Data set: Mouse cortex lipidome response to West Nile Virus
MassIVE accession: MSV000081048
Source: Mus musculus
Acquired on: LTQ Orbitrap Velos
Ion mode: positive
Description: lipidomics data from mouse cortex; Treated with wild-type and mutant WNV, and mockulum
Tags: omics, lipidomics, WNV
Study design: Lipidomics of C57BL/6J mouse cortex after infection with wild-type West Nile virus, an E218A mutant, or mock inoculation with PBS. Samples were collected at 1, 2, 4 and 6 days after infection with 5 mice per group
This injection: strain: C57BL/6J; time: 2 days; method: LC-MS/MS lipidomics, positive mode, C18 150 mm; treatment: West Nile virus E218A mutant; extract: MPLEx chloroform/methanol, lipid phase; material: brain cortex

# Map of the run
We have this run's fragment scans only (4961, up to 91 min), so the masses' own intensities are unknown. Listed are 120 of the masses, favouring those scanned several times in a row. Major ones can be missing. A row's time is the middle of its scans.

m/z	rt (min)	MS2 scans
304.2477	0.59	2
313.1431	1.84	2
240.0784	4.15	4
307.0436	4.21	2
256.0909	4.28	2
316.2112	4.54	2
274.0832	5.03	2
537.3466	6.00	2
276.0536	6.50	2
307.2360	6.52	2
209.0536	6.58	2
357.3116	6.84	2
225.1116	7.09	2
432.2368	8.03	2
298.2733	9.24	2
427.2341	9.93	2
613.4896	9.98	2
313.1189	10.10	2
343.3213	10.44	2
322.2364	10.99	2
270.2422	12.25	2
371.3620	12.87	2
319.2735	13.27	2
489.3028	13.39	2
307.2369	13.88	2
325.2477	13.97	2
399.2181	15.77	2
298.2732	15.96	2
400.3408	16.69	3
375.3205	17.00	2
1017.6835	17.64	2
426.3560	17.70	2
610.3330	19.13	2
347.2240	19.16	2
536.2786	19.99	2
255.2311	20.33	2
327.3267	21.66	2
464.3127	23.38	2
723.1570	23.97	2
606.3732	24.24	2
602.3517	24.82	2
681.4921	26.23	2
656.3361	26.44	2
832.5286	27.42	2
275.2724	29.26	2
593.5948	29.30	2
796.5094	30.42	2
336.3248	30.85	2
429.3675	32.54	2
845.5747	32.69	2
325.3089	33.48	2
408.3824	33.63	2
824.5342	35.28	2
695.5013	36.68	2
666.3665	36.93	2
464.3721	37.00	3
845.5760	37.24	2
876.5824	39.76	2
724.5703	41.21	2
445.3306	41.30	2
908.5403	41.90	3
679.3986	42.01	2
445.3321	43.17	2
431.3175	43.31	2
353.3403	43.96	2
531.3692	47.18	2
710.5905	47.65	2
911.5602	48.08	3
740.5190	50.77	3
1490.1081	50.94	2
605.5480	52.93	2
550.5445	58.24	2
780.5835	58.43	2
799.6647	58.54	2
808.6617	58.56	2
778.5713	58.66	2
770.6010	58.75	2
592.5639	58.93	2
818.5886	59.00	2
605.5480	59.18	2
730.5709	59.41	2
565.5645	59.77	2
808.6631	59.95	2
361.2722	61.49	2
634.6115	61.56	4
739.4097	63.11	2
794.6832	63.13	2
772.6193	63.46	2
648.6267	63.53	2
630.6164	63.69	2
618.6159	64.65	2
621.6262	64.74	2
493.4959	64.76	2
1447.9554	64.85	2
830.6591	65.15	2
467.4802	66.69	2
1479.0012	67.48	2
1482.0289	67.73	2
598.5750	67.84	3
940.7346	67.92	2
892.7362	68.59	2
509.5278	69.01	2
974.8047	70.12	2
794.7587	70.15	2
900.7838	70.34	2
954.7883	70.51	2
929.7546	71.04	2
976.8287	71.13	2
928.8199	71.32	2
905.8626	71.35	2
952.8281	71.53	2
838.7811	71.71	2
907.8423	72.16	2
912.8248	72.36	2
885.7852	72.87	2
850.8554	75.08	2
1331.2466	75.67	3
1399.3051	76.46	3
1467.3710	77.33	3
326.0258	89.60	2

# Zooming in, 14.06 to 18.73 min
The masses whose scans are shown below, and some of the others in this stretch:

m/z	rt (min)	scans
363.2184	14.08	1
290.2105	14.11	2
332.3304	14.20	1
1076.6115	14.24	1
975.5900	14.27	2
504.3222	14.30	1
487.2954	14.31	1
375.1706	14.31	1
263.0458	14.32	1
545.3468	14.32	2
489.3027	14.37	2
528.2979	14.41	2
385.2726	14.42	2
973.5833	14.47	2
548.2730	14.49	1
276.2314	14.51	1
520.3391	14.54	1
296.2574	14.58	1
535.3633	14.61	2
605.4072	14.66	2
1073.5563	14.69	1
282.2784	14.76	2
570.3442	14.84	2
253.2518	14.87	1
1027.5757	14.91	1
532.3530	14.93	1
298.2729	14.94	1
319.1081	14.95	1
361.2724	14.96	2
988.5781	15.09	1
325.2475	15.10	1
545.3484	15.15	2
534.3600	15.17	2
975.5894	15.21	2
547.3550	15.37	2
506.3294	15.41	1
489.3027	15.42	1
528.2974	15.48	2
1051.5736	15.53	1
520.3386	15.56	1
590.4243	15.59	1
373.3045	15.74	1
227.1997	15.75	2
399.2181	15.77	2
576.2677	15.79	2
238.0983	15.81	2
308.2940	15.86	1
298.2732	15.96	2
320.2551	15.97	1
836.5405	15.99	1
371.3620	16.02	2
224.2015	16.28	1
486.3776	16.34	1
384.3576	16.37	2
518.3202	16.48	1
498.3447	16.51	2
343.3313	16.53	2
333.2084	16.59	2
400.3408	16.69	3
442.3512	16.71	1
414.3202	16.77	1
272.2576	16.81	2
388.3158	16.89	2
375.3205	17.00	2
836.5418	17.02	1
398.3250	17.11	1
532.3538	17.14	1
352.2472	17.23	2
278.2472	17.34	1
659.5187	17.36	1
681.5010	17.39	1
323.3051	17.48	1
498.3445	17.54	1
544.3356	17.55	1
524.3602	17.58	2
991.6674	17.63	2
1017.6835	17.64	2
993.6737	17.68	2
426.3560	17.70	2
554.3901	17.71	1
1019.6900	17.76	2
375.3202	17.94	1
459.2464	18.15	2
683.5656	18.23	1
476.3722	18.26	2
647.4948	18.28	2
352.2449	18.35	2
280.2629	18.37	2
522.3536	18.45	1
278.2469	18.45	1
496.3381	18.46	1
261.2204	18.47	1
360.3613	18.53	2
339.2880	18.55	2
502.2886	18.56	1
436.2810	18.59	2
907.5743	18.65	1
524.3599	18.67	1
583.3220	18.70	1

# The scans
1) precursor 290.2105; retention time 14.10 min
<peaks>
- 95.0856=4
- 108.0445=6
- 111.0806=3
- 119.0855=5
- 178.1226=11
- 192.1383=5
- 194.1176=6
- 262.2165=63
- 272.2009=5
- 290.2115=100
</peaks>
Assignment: Ion formula C18H28NO2+; adduct and structure open.
Fragment ions: 95.0856 C7H11+; 108.0445 C6H6NO+; 111.0806 C7H11O+; 119.0855 C9H11+; 178.1226 C11H16NO+; 192.1383 C12H18NO+ loss of C6H10O; 194.1176 C11H16NO2+ loss of C7H12; 262.2165 C17H28NO+ loss of CO; 272.2009 C18H26NO+ loss of H2O; 290.2115 precursor

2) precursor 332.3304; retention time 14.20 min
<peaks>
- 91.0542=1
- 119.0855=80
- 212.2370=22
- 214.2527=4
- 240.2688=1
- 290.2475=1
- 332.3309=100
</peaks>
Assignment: Ion formula C23H42N+; adduct and structure open. Likely class: Benzene and substituted derivatives.
Fragment ions: 119.0855 C9H11+; 212.2370 C14H30N+; 214.2527 C14H32N+; 332.3309 precursor

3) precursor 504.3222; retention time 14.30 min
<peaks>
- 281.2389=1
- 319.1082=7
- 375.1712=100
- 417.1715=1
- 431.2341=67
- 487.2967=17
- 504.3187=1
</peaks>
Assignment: Tentative composition C29H47NO4P+.
Fragment ions: 319.1082 C17H20O4P+; 375.1712 C21H28O4P+; 431.2341 C25H36O4P+ loss of C4H11N; 487.2967 C29H44O4P+ loss of NH3; 504.3187 precursor

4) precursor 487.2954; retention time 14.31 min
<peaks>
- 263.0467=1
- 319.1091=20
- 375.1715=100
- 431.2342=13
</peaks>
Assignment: [M+H]+ of C29H43O4P; best candidate, uncertain: CC(C)(C)c1cc2c(c(C(C)(C)C)c1)OP(=O)(O)Oc1c(cc(C(C)(C)C)cc1C(C)(C)C)C2. Likely class: Organic phosphoric acids and derivatives.
Fragment ions: 319.1091 C17H20O4P+; 375.1715 C21H28O4P+; 431.2342 C25H36O4P+ loss of C4H8
Ranked candidates for C29H43O4P [M+H]+: CC(C)(C)c1cc2c(c(C(C)(C)C)c1)OP(=O)(O)Oc1c(cc(C(C)(C)C)cc1C(C)(C)C)C2: 0.54; CC(C)(C)c1ccc2c(C(C)(C)C)c1Cc1c(C(C)(C)C)ccc(c1C(C)(C)C)OP(=O)(O)O2: 0.04; COP1(=O)Oc2c(cc(C(C)(C)C)cc2C(C)(C)C)-c2cc(C(C)(C)C)cc(C(C)(C)C)c2O1: 0.04; CC(C)(C)c1cc2c(c(C(C)(C)C)c1)Cc1c(cc(C(C)(C)C)cc1C(C)(C)C)OP(=O)(O)O2: 0.04; none of these: 0.34

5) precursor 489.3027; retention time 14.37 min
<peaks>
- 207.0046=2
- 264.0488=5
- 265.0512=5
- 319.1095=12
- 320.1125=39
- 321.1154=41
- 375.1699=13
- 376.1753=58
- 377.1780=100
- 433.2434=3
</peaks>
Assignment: Tentative composition C29H44O4P+. The selected precursor is its M+2 isotope peak.

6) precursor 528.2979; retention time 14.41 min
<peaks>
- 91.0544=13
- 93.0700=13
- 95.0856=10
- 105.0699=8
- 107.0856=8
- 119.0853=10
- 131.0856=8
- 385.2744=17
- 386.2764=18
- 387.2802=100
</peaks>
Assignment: Mass differences fit C2H8NO4P to 387.2802. By mass alone: 131.0856 C10H11+, 119.0853 C9H11+, 107.0856 C8H11+, 105.0699 C8H9+, 95.0856 C7H11+, 93.0700 C7H9+, 91.0544 C7H7+.

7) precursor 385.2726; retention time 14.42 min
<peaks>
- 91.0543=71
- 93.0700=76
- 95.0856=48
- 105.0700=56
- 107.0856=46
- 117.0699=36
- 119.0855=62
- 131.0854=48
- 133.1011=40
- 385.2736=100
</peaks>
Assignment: Ion formula C25H37O3+; adduct and structure open.
Fragment ions: 91.0543 C7H7+; 93.0700 C7H9+; 95.0856 C7H11+; 105.0700 C8H9+; 107.0856 C8H11+; 117.0699 C9H9+; 119.0855 C9H11+; 131.0854 C10H11+; 133.1011 C10H13+; 385.2736 precursor

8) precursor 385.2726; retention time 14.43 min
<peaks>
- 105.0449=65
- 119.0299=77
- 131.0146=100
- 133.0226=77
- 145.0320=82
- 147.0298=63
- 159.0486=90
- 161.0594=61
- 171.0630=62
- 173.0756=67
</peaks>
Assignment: Ion formula C25H37O3+; adduct and structure open. A better scan would help confirm this. Much of the strong signal is not assigned to this ion.

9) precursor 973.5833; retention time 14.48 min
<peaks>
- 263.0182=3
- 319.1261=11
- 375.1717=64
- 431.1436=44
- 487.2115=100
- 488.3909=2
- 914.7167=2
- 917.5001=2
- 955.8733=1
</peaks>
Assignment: Tentative composition C58H87O8P2+. A better scan would help confirm this.
Fragment ions: 375.1717 C21H28O4P+; 431.1436 C33H19O+

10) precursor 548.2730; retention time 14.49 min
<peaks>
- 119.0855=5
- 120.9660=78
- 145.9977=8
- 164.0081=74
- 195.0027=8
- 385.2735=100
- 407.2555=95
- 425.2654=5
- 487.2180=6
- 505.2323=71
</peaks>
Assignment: Tentatively the lipid LPE 22:6 (C27H44NO7P, [M+Na]+).
Fragment ions: 119.0855 C9H11+; 145.9977 C2H6NNaO3P+; 164.0081 C2H8NNaO4P+; 195.0027 C3H9NaO6P+; 385.2735 C25H37O3+; 407.2555 C25H36NaO3+; 505.2323 C25H39NaO7P+ loss of C2H5N

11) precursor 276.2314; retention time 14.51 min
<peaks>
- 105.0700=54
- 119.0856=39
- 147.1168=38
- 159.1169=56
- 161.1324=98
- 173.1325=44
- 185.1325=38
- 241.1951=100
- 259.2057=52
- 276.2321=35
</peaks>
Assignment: Ion formula C18H30NO+; adduct and structure open.
Fragment ions: 105.0700 C8H9+; 119.0856 C9H11+; 147.1168 C11H15+; 159.1169 C12H15+; 161.1324 C12H17+; 173.1325 C13H17+; 241.1951 C18H25+ loss of H2O + NH3; 259.2057 C18H27O+ loss of NH3; 276.2321 precursor

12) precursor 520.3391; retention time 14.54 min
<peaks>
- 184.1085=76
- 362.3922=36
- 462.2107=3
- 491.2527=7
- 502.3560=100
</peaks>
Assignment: Tentative composition C26H51NO7P+. A better scan would help confirm this. Much of the strong signal is not assigned to this ion.

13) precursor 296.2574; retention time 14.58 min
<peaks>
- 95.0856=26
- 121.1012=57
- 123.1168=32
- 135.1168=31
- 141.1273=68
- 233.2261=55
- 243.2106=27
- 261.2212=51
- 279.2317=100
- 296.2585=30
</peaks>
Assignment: Ion formula C18H34NO2+; adduct and structure open.
Fragment ions: 95.0856 C7H11+; 121.1012 C9H13+; 123.1168 C9H15+; 135.1168 C10H15+; 141.1273 C9H17O+; 233.2261 C17H29+ loss of CH5NO2; 243.2106 C18H27+ loss of 2 H2O + NH3; 261.2212 C18H29O+ loss of H2O + NH3; 279.2317 C18H31O2+ loss of NH3; 296.2585 precursor

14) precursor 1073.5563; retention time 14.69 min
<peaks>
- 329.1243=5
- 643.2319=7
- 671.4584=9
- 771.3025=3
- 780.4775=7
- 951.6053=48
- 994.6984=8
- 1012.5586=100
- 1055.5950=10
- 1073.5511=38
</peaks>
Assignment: Tentative composition C54H88N2NaO14P2+. This ion alone may not settle the call.

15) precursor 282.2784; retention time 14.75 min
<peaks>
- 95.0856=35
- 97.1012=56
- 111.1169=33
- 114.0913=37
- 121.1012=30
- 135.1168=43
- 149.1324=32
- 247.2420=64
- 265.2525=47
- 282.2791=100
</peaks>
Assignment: Tentatively the lipid FA 18:1 amide (C18H35NO, [M+H]+).
Fragment ions: 95.0856 C7H11+; 97.1012 C7H13+; 111.1169 C8H15+; 114.0913 C6H12NO+; 121.1012 C9H13+; 135.1168 C10H15+; 149.1324 C11H17+; 247.2420 C18H31+ loss of H2O + NH3; 265.2525 C18H33O+ loss of NH3; 282.2791 precursor

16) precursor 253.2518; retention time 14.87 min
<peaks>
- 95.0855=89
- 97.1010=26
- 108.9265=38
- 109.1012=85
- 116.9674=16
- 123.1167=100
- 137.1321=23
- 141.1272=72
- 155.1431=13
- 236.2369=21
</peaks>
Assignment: Ion formula C17H33O+; adduct and structure open.
Fragment ions: 95.0855 C7H11+; 97.1010 C7H13+; 109.1012 C8H13+; 123.1167 C9H15+; 137.1321 C10H17+; 141.1272 C9H17O+; 155.1431 C10H19O+ loss of C7H14

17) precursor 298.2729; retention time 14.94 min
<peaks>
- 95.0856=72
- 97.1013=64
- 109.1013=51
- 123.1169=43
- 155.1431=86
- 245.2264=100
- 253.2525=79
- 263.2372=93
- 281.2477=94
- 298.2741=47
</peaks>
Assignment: Ion formula C18H36NO2+; adduct and structure open. Likely class: Fatty Acyls.
Fragment ions: 95.0856 C7H11+; 97.1013 C7H13+; 109.1013 C8H13+; 123.1169 C9H15+; 155.1431 C10H19O+; 245.2264 C18H29+ loss of 2 H2O + NH3; 253.2525 C17H33O+ loss of CH3NO; 263.2372 C18H31O+ loss of H2O + NH3; 281.2477 C18H33O2+ loss of NH3; 298.2741 precursor

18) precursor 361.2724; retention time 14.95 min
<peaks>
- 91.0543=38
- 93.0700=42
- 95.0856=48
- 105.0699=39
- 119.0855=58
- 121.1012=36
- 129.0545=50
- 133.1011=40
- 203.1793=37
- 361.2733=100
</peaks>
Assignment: Ion formula C23H37O3+; adduct and structure open.
Fragment ions: 91.0543 C7H7+; 93.0700 C7H9+; 95.0856 C7H11+; 105.0699 C8H9+; 119.0855 C9H11+; 121.1012 C9H13+; 129.0545 C6H9O3+; 133.1011 C10H13+; 203.1793 C15H23+; 361.2733 precursor

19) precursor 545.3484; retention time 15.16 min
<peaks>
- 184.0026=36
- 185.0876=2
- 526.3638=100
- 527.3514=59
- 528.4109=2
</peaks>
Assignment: Tentative composition C31H50N2O4P+. This ion alone may not settle the call. Much of the strong signal is not assigned to this ion.

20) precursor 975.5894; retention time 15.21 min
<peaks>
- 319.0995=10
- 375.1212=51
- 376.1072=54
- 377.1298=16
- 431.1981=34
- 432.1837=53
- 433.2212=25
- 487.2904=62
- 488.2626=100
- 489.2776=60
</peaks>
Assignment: Tentative composition C58H87O8P2+. The selected precursor is its M+2 isotope peak.

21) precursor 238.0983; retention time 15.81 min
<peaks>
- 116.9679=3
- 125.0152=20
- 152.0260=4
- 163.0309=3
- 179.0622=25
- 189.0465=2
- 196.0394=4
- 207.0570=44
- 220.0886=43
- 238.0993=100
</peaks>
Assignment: Ketamine, C13H16ClNO, [M+H]+, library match (level 2). SMILES c1ccc(Cl)c(C2(NC)CCCCC2=O)c1.
Fragment ions: 125.0152 C7H6Cl+ chlorobenzyl; 152.0260 C8H7ClN+ loss of C5H10O; 163.0309 C10H8Cl+ loss of C3H9NO; 179.0622 C11H12Cl+ loss of C2H5NO; 189.0465 C12H10Cl+; 207.0570 C12H12ClO+ loss of CH5N; 220.0886 C13H15ClN+ loss of H2O; 238.0993 precursor

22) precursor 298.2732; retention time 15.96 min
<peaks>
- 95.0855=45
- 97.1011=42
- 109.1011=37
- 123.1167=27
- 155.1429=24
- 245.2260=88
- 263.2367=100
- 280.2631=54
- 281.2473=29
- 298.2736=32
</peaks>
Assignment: Ion formula C18H36NO2+; adduct and structure open. Likely class: Fatty Acyls.
Fragment ions: 95.0855 C7H11+; 97.1011 C7H13+; 109.1011 C8H13+; 123.1167 C9H15+; 155.1429 C10H19O+; 245.2260 C18H29+ loss of 2 H2O + NH3; 263.2367 C18H31O+ loss of H2O + NH3; 280.2631 C18H34NO+ loss of H2O; 281.2473 C18H33O2+ loss of NH3; 298.2736 precursor

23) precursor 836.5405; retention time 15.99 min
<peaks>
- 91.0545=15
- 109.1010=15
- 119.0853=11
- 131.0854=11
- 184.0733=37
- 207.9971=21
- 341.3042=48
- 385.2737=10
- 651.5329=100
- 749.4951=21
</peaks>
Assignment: Level 3: PS 40:6 | C46H78NO10P | [M+H]+.
Fragment ions: 91.0545 C7H7+; 109.1010 C8H13+; 119.0853 C9H11+; 131.0854 C10H11+; 341.3042 C21H41O3+; 385.2737 C25H37O3+

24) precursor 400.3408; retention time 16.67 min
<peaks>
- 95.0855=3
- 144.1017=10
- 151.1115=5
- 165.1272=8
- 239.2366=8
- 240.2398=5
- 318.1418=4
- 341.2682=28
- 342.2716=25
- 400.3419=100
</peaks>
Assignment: Ion formula C23H46NO4+; adduct and structure open. Likely class: Fatty Acyls.
Fragment ions: 95.0855 C7H11+; 144.1017 C7H14NO2+; 151.1115 C10H15O+; 165.1272 C11H17O+; 239.2366 C16H31O+; 341.2682 C20H37O4+ loss of C3H9N; 400.3419 precursor

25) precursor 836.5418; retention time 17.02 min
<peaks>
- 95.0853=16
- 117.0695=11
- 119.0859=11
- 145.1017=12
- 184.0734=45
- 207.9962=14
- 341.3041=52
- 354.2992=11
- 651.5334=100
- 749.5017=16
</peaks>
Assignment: Fragments are those of a phosphatidylserine. Mass fits PS 40:6, C46H78NO10P, as [M+H]+.
Fragment ions: 95.0853 C7H11+; 117.0695 C9H9+; 119.0859 C9H11+; 145.1017 C11H13+; 341.3041 C21H41O3+; 354.2992 C21H40NO3+

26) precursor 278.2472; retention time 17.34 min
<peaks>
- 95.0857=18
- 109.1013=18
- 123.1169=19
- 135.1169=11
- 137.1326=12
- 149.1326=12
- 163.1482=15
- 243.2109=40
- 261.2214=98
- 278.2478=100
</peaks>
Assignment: Ion formula C18H32NO+; adduct and structure open.
Fragment ions: 95.0857 C7H11+; 109.1013 C8H13+; 123.1169 C9H15+; 135.1169 C10H15+; 137.1326 C10H17+; 149.1326 C11H17+; 163.1482 C12H19+; 243.2109 C18H27+ loss of H2O + NH3; 261.2214 C18H29O+ loss of NH3; 278.2478 precursor

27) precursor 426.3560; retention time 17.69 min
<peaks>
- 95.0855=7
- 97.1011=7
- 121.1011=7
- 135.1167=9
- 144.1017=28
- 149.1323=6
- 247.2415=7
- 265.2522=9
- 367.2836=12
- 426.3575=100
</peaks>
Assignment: Ion formula C25H48NO4+; adduct and structure open. Likely class: Fatty Acyls.
Fragment ions: 95.0855 C7H11+; 97.1011 C7H13+; 121.1011 C9H13+; 135.1167 C10H15+; 144.1017 C7H14NO2+; 149.1323 C11H17+; 247.2415 C18H31+; 265.2522 C18H33O+; 367.2836 C22H39O4+ loss of C3H9N; 426.3575 precursor

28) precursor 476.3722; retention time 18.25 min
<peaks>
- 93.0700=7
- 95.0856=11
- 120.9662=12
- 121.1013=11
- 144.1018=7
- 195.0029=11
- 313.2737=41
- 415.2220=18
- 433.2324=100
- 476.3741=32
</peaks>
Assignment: Tentative composition C29H50NO4+. Much of the strong signal is not assigned to this ion.

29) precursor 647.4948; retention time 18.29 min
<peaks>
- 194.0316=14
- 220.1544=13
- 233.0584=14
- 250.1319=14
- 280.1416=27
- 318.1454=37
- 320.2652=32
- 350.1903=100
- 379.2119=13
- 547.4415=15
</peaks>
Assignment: Tentative composition C36H68N2NaO6+. A better scan would help confirm this.

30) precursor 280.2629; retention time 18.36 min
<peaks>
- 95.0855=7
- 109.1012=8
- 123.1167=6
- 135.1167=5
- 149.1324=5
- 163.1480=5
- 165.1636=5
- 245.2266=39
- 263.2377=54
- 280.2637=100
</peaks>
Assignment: Ion formula C18H34NO+; adduct and structure open.
Fragment ions: 95.0855 C7H11+; 109.1012 C8H13+; 123.1167 C9H15+; 135.1167 C10H15+; 149.1324 C11H17+; 163.1480 C12H19+; 165.1636 C12H21+; 245.2266 C18H29+ loss of H2O + NH3; 263.2377 C18H31O+ loss of NH3; 280.2637 precursor

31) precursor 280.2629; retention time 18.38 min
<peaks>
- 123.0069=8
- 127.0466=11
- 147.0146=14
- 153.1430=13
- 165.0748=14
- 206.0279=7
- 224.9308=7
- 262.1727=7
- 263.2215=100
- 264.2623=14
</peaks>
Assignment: Ion formula C18H34NO+; adduct and structure open. A better scan would help confirm this. Much of the strong signal is not assigned to this ion.

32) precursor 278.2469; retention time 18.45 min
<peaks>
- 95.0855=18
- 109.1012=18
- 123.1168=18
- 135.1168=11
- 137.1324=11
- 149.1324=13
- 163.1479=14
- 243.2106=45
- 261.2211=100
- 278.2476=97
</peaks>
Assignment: Ion formula C18H32NO+; adduct and structure open.
Fragment ions: 95.0855 C7H11+; 109.1012 C8H13+; 123.1168 C9H15+; 135.1168 C10H15+; 137.1324 C10H17+; 149.1324 C11H17+; 163.1479 C12H19+; 243.2106 C18H27+ loss of H2O + NH3; 261.2211 C18H29O+ loss of NH3; 278.2476 precursor

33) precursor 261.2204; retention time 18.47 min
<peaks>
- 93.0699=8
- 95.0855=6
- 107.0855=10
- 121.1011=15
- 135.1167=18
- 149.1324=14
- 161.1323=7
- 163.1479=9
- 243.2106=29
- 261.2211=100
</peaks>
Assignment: Ion formula C18H29O+; adduct and structure open.
Fragment ions: 93.0699 C7H9+; 95.0855 C7H11+; 107.0855 C8H11+; 121.1011 C9H13+; 135.1167 C10H15+; 149.1324 C11H17+; 161.1323 C12H17+; 163.1479 C12H19+ loss of C6H10O; 243.2106 C18H27+ loss of H2O; 261.2211 precursor

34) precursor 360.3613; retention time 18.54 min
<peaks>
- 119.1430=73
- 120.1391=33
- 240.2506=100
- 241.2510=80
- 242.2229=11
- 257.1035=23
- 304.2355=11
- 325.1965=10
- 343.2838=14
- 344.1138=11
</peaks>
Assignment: Ion formula C25H46N+; adduct and structure open. A better scan would help confirm this. Much of the strong signal is not assigned to this ion.

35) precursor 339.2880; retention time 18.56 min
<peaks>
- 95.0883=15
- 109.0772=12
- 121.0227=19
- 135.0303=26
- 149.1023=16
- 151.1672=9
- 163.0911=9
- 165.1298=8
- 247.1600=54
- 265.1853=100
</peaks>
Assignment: Ion formula C21H39O3+; adduct and structure open. A better scan would help confirm this. Much of the strong signal is not assigned to this ion.

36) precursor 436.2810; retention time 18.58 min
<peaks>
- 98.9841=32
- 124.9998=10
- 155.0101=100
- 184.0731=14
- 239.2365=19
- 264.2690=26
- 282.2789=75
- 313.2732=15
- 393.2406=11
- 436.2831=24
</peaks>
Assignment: Tentatively the lipid LPE O-16:2 (C21H42NO6P, [M+H]+).
Fragment ions: 98.9841 H4O4P+; 124.9998 C2H6O4P+; 155.0101 C3H8O5P+; 184.0731 C5H15NO4P+; 239.2365 C16H31O+; 264.2690 C18H34N+; 282.2789 C18H36NO+; 313.2732 C19H37O3+; 393.2406 C19H38O6P+ loss of C2H5N; 436.2831 precursor

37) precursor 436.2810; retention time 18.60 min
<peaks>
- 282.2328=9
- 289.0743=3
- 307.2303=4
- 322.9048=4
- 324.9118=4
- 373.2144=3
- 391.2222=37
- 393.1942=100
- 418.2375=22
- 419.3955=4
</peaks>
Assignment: Ion formula C21H43NO6P+; adduct and structure open. A better scan would help confirm this. Much of the strong signal is not assigned to this ion.

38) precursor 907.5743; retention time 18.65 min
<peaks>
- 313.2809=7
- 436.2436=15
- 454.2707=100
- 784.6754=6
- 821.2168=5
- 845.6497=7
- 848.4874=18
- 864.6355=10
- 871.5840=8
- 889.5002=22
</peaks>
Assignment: Tentatively the lipid PE O-16:0 (C21H44NO7P, [2M+H]+). This ion alone may not settle the call.
Fragment ions: 454.2707 C24H41NO5P+

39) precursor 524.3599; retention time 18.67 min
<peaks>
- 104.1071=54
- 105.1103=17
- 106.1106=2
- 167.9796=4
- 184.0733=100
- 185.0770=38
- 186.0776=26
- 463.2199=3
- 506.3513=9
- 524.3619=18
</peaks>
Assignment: Ion formula C26H53NO7P+; adduct and structure open. Likely class: Glycerophospholipids. The selected precursor is its M+2 isotope peak.

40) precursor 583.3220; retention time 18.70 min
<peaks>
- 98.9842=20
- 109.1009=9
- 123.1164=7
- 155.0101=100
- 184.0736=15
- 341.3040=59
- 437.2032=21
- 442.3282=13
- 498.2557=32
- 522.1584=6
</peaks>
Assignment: Tentative composition C27H52O11P+.
Fragment ions: 98.9842 H4O4P+; 109.1009 C8H13+; 123.1164 C9H15+; 155.0101 C3H8O5P+; 341.3040 C21H41O3+

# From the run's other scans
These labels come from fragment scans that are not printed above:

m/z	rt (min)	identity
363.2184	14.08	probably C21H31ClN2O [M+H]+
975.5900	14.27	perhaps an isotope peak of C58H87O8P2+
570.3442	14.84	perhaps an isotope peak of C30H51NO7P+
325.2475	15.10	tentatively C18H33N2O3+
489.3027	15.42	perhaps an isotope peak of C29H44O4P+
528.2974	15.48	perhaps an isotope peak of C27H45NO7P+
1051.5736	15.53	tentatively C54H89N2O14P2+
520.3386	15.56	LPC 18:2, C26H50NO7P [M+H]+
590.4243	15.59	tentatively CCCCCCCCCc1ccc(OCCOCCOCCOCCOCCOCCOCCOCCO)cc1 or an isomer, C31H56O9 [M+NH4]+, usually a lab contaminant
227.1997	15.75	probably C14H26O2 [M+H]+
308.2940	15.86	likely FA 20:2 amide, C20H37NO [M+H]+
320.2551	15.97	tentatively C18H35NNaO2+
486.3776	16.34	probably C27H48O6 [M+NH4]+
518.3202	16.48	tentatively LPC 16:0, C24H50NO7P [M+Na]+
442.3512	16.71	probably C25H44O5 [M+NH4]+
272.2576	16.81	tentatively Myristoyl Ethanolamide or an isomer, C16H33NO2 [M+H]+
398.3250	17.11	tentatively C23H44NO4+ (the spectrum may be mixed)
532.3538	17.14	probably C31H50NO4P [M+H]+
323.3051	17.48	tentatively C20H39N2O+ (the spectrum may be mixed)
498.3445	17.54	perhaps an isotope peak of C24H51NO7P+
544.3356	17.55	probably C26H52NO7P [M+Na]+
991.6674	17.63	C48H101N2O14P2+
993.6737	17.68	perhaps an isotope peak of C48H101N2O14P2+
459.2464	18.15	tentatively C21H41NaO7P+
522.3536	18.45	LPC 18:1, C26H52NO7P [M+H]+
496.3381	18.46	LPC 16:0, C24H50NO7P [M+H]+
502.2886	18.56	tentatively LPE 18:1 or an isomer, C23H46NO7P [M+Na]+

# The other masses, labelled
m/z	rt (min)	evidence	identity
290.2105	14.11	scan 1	C18H28NO2+
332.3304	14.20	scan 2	C23H42N+
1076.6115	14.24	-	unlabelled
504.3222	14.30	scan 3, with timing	probably [M+NH4]+ of the molecule that gives 487.2954 (C29H43O4P), usually a lab contaminant
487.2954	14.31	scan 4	tentatively CC(C)(C)c1cc2c(c(C(C)(C)C)c1)OP(=O)(O)Oc1c(cc(C(C)(C)C)cc1C(C)(C)C)C2, C29H43O4P [M+H]+, usually a lab contaminant
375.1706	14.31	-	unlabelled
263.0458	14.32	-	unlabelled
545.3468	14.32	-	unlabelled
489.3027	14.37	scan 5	perhaps an isotope peak of C29H44O4P+
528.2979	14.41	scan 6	unlabelled
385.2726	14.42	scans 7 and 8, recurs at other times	C25H37O3+ (perhaps background, or a peak's tail)
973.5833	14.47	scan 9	tentatively C58H87O8P2+
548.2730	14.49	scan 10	tentatively LPE 22:6, C27H44NO7P [M+Na]+
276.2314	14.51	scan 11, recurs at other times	C18H30NO+ (perhaps background, or a peak's tail)
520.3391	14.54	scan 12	tentatively C26H51NO7P+ (the spectrum may be mixed)
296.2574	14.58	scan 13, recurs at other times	C18H34NO2+ (perhaps background, or a peak's tail)
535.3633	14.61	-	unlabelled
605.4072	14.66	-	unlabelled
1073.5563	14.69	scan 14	tentatively C54H88N2NaO14P2+
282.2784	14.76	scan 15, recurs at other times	tentatively FA 18:1 amide, C18H35NO [M+H]+, usually a lab contaminant (perhaps background, or a peak's tail)
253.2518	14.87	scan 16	C17H33O+
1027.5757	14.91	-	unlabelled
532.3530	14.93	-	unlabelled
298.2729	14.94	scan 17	C18H36NO2+
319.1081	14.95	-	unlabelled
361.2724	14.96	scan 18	C23H37O3+
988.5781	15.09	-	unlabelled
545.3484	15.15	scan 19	tentatively C31H50N2O4P+ (the spectrum may be mixed)
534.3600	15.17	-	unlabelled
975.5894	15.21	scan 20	perhaps an isotope peak of C58H87O8P2+
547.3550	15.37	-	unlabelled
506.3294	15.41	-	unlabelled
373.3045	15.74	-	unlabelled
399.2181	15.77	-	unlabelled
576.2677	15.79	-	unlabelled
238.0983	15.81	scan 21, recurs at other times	putatively Ketamine, C13H16ClNO [M+H]+ (perhaps background, or a peak's tail)
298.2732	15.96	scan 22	C18H36NO2+
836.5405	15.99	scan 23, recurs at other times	PS 40:6, C46H78NO10P [M+H]+ (perhaps background, or a peak's tail)
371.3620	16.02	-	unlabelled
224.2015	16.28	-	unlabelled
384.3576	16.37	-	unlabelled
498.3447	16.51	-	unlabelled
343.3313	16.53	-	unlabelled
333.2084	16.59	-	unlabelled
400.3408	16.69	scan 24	C23H46NO4+
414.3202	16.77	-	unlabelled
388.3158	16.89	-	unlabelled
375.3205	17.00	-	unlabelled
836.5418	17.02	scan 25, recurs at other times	PS 40:6, C46H78NO10P [M+H]+ (perhaps background, or a peak's tail)
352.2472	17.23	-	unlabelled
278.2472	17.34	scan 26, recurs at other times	C18H32NO+ (perhaps background, or a peak's tail)
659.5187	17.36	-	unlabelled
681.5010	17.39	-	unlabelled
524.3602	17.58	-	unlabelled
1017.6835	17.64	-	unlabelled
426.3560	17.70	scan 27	C25H48NO4+
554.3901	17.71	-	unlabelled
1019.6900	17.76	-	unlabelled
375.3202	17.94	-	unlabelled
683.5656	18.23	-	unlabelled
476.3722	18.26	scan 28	tentatively C29H50NO4+ (the spectrum may be mixed)
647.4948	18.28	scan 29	tentatively C36H68N2NaO6+
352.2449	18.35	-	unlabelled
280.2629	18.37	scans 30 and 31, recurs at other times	C18H34NO+ (perhaps background, or a peak's tail)
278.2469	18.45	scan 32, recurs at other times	C18H32NO+ (perhaps background, or a peak's tail)
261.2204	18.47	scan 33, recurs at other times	C18H29O+ (perhaps background, or a peak's tail)
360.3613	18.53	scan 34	probably C25H46N+ (the spectrum may be mixed)
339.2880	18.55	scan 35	probably C21H39O3+ (the spectrum may be mixed)
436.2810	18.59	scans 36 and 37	tentatively LPE O-16:2, C21H42NO6P [M+H]+
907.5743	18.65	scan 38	tentatively PE O-16:0, C21H44NO7P [2M+H]+
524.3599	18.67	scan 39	perhaps an isotope peak of C26H53NO7P+
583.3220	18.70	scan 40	tentatively C27H52O11P+

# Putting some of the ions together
- At 14.31 min, 2 masses probably come from one molecule, tentatively CC(C)(C)c1cc2c(c(C(C)(C)C)c1)OP(=O)(O)Oc1c(cc(C(C)(C)C)cc1C(C)(C)C)C2 (C29H43O4P), usually a lab contaminant: 487.2954 [M+H]+ and 504.3222 [M+NH4]+.